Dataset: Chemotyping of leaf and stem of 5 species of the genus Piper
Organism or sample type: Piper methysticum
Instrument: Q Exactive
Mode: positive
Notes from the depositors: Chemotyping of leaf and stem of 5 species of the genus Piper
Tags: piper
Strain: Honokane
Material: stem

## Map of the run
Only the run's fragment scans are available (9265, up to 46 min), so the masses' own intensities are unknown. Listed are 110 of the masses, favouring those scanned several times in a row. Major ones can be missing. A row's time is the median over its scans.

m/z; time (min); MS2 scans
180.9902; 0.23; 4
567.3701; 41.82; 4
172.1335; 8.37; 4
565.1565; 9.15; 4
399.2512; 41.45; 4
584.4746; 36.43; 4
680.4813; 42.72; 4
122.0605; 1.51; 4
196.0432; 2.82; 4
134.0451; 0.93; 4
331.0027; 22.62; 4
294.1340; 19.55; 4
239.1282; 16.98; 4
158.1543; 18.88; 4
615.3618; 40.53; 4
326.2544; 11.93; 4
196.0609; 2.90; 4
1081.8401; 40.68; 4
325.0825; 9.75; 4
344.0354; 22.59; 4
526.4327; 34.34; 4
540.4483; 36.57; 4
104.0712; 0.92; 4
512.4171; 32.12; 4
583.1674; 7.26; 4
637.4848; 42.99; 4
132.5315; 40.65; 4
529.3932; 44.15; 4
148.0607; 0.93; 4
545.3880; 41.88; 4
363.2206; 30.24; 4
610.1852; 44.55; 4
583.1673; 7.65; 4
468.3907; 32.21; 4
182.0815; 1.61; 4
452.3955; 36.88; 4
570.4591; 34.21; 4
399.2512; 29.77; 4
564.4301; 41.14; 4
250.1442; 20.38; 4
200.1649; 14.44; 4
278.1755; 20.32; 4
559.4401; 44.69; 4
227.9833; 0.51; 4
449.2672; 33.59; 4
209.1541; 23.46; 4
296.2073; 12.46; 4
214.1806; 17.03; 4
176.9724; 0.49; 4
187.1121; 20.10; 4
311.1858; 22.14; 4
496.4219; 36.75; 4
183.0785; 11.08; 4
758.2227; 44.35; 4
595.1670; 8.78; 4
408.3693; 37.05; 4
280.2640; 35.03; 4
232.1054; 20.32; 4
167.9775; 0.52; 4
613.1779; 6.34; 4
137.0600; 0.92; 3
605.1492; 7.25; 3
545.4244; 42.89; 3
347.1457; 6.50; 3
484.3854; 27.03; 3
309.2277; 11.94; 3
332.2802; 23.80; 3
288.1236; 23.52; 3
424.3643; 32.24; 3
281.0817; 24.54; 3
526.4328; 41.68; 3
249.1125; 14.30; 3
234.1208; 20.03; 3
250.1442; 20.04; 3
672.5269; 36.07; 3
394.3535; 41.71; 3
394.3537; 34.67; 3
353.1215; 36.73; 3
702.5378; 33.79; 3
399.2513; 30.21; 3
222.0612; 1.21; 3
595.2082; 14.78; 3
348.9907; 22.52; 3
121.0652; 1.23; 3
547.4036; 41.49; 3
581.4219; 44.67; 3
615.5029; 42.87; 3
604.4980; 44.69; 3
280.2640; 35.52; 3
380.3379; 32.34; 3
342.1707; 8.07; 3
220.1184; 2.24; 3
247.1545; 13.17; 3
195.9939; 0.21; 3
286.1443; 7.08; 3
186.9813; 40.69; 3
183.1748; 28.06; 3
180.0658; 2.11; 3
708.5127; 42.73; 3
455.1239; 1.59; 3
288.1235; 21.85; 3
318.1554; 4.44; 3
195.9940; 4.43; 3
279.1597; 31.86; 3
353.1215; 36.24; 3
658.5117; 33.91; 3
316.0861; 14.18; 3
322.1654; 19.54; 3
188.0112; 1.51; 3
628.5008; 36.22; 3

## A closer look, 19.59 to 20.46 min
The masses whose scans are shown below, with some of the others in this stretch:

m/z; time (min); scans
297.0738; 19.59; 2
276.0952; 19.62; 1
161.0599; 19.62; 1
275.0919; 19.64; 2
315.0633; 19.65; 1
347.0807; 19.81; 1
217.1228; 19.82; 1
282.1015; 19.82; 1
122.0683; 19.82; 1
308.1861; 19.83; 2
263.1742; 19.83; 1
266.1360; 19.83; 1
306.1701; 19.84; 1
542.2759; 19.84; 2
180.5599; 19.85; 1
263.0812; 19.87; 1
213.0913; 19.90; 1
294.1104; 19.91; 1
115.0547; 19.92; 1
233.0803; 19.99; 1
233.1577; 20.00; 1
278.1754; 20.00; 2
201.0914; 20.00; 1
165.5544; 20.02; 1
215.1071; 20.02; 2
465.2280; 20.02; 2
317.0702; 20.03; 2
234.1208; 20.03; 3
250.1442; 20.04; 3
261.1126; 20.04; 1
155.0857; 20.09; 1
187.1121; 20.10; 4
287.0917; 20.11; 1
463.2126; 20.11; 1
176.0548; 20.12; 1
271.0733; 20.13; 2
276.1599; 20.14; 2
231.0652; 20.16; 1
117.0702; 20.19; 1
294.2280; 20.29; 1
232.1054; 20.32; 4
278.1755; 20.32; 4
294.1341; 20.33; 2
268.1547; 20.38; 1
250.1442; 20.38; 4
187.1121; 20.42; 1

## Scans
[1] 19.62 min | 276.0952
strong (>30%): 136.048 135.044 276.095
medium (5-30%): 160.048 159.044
Ion formula C15H15O5+; adduct and structure open. The selected precursor is its M+1 isotope peak.

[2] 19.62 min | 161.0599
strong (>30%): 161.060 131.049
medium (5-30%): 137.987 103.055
Ion formula C10H9O2+; adduct and structure open. (p = 0.99).
Ranked candidates for C10H10O3 [M+H-H2O]+: hydroxymethyl 3-phenylprop-2-enoate, O=C(C=Cc1ccccc1)OCO, p=0.11; not listed, p=0.89
Annotated peaks: 103.055 C8H7+; 131.049 C9H7O+; 161.060 precursor

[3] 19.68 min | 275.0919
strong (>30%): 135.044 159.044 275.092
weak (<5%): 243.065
Tentatively methysticin, COC1=CC(=O)OC(C=Cc2ccc3c(c2)OCO3)C1 (C15H14O5, [M+H]+). (p = 0.58). Likely class: Kavalactones.
Ranked candidates: methysticin, COC1=CC(=O)OC(C=Cc2ccc3c(c2)OCO3)C1 as [M+H]+, p=0.58; COC1=CC(=O)OC(CC(O)c2ccc3c(c2)OCO3)C1 as [M+H-H2O]+, p=0.13; 7-(1,3-benzodioxol-5-yl)-3-methoxyhepta-2,4,6-trienoic acid, COC(C=CC=Cc1ccc2c(c1)OCO2)=CC(=O)O as [M+H]+, p=0.04; not listed, p=0.25
Annotated peaks: 135.044 C8H7O2+; 159.044 C10H7O2+; 243.065 C14H11O4+; 275.092 precursor

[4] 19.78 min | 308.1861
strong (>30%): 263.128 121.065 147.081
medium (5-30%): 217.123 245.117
Ion formula C17H26NO4+; adduct and structure open. (p = 0.95).
Annotated peaks: 121.065 C8H9O+; 147.081 C10H11O+; 217.123 C14H17O2+; 245.117 C15H17O3+; 263.128 C15H19O4+

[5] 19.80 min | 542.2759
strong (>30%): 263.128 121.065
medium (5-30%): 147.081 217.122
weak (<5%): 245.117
Tentative composition C30H40NO8+. (p = 0.73).
Annotated peaks: 121.065 C8H9O+; 147.081 C10H11O+; 217.122 C14H17O2+; 245.117 C15H17O3+; 263.128 C15H19O4+

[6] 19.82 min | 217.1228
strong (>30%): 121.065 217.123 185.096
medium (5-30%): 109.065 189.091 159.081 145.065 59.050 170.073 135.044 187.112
Ion formula C14H17O2+; adduct and structure open. (p = 0.97).
Annotated peaks: 59.050 C3H7O+; 109.065 C7H9O+; 121.065 C8H9O+; 135.044 C8H7O2+; 145.065 C10H9O+; 159.081 C11H11O+; 170.073 C12H10O+•; 185.096 C13H13O+; 187.112 C13H15O+; 189.091 C12H13O2+; 217.123 precursor

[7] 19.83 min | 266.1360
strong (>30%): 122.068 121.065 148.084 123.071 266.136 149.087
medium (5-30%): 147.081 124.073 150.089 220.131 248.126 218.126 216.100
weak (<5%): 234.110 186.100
Losses from the precursor: H2O to 248.126, CH2O2 to 220.131.

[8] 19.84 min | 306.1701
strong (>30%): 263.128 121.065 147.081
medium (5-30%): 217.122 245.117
Formula candidates: C17H24NO4+, score 0.73. If right, neutral C17H23NO4, [M+H]+. Assuming C17H24NO4+: assigned ions: 263.128 C15H19O4+, 245.117 C15H17O3+, 217.122 C14H17O2+, 147.081 C10H11O+, 121.065 C8H9O+.

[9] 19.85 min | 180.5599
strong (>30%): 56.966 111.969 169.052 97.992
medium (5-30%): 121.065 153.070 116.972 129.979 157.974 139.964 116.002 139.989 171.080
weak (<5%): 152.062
Unassigned.

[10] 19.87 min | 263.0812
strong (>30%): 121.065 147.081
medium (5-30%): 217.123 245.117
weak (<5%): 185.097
Low-mass fragments fit 121.065 C8H9O+. Formula candidates: C12H17NaO3P+, score 0.09.

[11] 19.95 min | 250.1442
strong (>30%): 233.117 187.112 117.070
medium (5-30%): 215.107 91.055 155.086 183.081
Ion formula C14H20NO3+; adduct and structure open. (p = 1.00). Likely class: Kavalactones.
Annotated peaks: 91.055 C7H7+; 117.070 C9H9+; 155.086 C12H11+; 183.081 C13H11O+; 187.112 C13H15O+; 215.107 C14H15O2+; 233.117 C14H17O3+

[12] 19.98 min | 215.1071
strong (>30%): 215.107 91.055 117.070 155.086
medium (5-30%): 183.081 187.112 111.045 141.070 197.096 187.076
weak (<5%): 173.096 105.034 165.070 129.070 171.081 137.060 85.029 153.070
Ion formula C14H15O2+; adduct and structure open. (p = 1.00). Likely class: Kavalactones.
Annotated peaks: 85.029 C4H5O2+; 91.055 C7H7+; 105.034 C7H5O+; 111.045 C6H7O2+; 117.070 C9H9+; 129.070 C10H9+; 137.060 C8H9O2+; 141.070 C11H9+; 153.070 C12H9+; 155.086 C12H11+; 165.070 C13H9+; 171.081 C12H11O+; 173.096 C12H13O+; 183.081 C13H11O+; 187.076 C12H11O2+; 187.112 C13H15O+; 197.096 C14H13O+; 215.107 precursor

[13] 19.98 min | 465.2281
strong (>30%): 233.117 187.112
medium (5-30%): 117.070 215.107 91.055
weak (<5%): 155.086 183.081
Ion formula C28H33O6+; adduct and structure open. (p = 0.99).
Annotated peaks: 91.055 C7H7+; 117.070 C9H9+; 155.086 C12H11+; 183.081 C13H11O+; 187.112 C13H15O+; 215.107 C14H15O2+; 233.117 C14H17O3+

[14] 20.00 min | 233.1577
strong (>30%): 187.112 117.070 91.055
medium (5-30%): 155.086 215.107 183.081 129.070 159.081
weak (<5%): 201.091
Unknown.

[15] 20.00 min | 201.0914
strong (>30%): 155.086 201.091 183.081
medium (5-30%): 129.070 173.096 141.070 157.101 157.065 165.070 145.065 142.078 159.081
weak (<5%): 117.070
Ion formula C13H13O2+; adduct and structure open. (p = 1.00).
Annotated peaks: 117.070 C9H9+; 129.070 C10H9+; 141.070 C11H9+; 145.065 C10H9O+; 155.086 C12H11+; 157.065 C11H9O+; 157.101 C12H13+; 159.081 C11H11O+; 165.070 C13H9+; 173.096 C12H13O+; 183.081 C13H11O+; 201.091 precursor

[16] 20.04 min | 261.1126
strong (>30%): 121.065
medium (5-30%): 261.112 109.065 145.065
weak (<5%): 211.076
Ion formula C15H17O4+; adduct and structure open. (p = 0.99). Likely class: Kavalactones.
Annotated peaks: 109.065 C7H9O+; 121.065 C8H9O+; 145.065 C10H9O+; 211.076 C14H11O2+; 261.112 precursor

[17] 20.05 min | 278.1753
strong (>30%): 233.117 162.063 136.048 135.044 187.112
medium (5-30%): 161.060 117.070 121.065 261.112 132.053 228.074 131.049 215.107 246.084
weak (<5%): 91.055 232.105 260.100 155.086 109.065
Tentative composition C16H24NO3+. (p = 0.59).
Annotated peaks: 91.055 C7H7+; 109.065 C7H9O+; 117.070 C9H9+; 121.065 C8H9O+; 131.049 C9H7O+; 135.044 C8H7O2+; 161.060 C10H9O2+; 187.112 C13H15O+; 215.107 C14H15O2+; 233.117 C14H17O3+

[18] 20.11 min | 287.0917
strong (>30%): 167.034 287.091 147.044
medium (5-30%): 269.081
Likely Sakuranetin, COc1cc(O)c2c(c1)OC(c1ccc(O)cc1)CC2=O (C16H14O5, [M+H]+). (p = 0.72). Likely class: Flavonoids.
Ranked candidates for C16H14O5 [M+H]+: Sakuranetin, COc1cc(O)c2c(c1)OC(c1ccc(O)cc1)CC2=O, p=0.72; not listed, p=0.28
Annotated peaks: 147.044 C9H7O2+; 167.034 C8H7O4+; 269.081 C16H13O4+; 287.091 precursor

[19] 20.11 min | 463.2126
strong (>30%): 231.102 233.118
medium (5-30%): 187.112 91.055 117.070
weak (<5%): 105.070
Tentatively Cc1cc2c(C(C)C)c(O)c(O)cc2c(O)c1-c1c(C)cc2c(C(C)C)c(O)c(O)cc2c1O (C28H30O6, [M+H]+). (p = 0.65).
Ranked candidates for C28H30O6 [M+H]+: Cc1cc2c(C(C)C)c(O)c(O)cc2c(O)c1-c1c(C)cc2c(C(C)C)c(O)c(O)cc2c1O, p=0.65; not listed, p=0.35
Annotated peaks: 91.055 C7H7+; 105.070 C8H9+; 117.070 C9H9+; 187.112 C13H15O+; 231.102 C14H15O3+; 233.118 C14H17O3+

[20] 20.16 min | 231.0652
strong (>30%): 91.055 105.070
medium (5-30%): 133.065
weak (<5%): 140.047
Formula candidates: C13H11O4+, score 0.82; C9H12KN4O+, score 0.16. If right, neutral C13H10O4, [M+H]+. Assuming C13H11O4+: peaks explained: 133.065 C9H9O+, 91.055 C7H7+.

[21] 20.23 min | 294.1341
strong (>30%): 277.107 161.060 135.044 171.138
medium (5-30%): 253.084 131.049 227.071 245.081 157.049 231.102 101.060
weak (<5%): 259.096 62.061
Formula C15H16O5, ion [M+NH4]+. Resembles 7,8-dihydromethysticin (COC1=CC(=O)OC(CCc2ccc3c(c2)OCO3)C1) but not peak for peak; possibly an isomer. Class: Phenylpropanoids and polyketides / Kavalactones.
Annotated peaks: 131.049 C9H7O+; 135.044 C8H7O2+; 161.060 C10H9O2+; 227.071 C14H11O3+; 231.102 C14H15O3+; 245.081 C14H13O4+; 277.107 C15H17O5+

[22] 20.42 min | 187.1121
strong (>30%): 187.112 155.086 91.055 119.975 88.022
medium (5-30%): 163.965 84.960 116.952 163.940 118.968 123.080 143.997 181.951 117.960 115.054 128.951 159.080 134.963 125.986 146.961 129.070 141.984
Ion formula C13H15O+; adduct and structure open. Possibly formed in the source.

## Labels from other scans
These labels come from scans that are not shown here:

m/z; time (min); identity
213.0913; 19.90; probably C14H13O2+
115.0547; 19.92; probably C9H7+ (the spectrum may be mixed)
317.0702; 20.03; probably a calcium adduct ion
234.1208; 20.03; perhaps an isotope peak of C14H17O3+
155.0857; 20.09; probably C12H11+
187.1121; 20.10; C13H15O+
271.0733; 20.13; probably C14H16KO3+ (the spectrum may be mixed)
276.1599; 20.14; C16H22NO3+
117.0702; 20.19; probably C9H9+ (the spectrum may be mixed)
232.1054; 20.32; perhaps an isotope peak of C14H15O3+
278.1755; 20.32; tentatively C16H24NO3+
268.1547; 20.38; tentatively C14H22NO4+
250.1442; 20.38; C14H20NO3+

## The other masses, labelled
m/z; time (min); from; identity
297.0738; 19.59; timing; probably [M+Na]+ of the molecule that gives 275.0919 (tentatively methysticin)
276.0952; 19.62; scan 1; perhaps an isotope peak of C15H15O5+
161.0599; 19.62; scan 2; C10H9O2+
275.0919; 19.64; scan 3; tentatively methysticin, C15H14O5 [M+H]+
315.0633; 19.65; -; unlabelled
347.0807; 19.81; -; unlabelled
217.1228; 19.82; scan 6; C14H17O2+
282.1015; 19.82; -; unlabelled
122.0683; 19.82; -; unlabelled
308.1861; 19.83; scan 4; C17H26NO4+
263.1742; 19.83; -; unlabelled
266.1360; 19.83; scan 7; unlabelled
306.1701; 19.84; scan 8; unlabelled
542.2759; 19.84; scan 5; tentatively C30H40NO8+
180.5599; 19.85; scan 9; unlabelled
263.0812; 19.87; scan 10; unlabelled
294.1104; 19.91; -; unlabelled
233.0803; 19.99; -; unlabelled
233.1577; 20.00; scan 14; unlabelled
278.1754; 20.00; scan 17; tentatively C16H24NO3+
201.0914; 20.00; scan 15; C13H13O2+
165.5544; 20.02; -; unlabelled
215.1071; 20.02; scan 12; C14H15O2+
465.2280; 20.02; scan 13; C28H33O6+
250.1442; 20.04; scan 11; C14H20NO3+
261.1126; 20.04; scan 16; C15H17O4+
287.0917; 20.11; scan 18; likely Sakuranetin, C16H14O5 [M+H]+
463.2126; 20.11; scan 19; tentatively Cc1cc2c(C(C)C)c(O)c(O)cc2c(O)c1-c1c(C)cc2c(C(C)C)c(O)c(O)cc2c1O, C28H30O6 [M+H]+
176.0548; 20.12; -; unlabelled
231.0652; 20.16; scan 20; unlabelled
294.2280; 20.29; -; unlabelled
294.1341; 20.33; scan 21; tentatively 7,8-dihydromethysticin or an isomer, C15H16O5 [M+NH4]+
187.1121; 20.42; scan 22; probably C13H15O+

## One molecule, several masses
- At 19.64 min, 2 masses probably come from one molecule, tentatively methysticin (C15H14O5): 275.0919 [M+H]+ and 297.0738 [M+Na]+.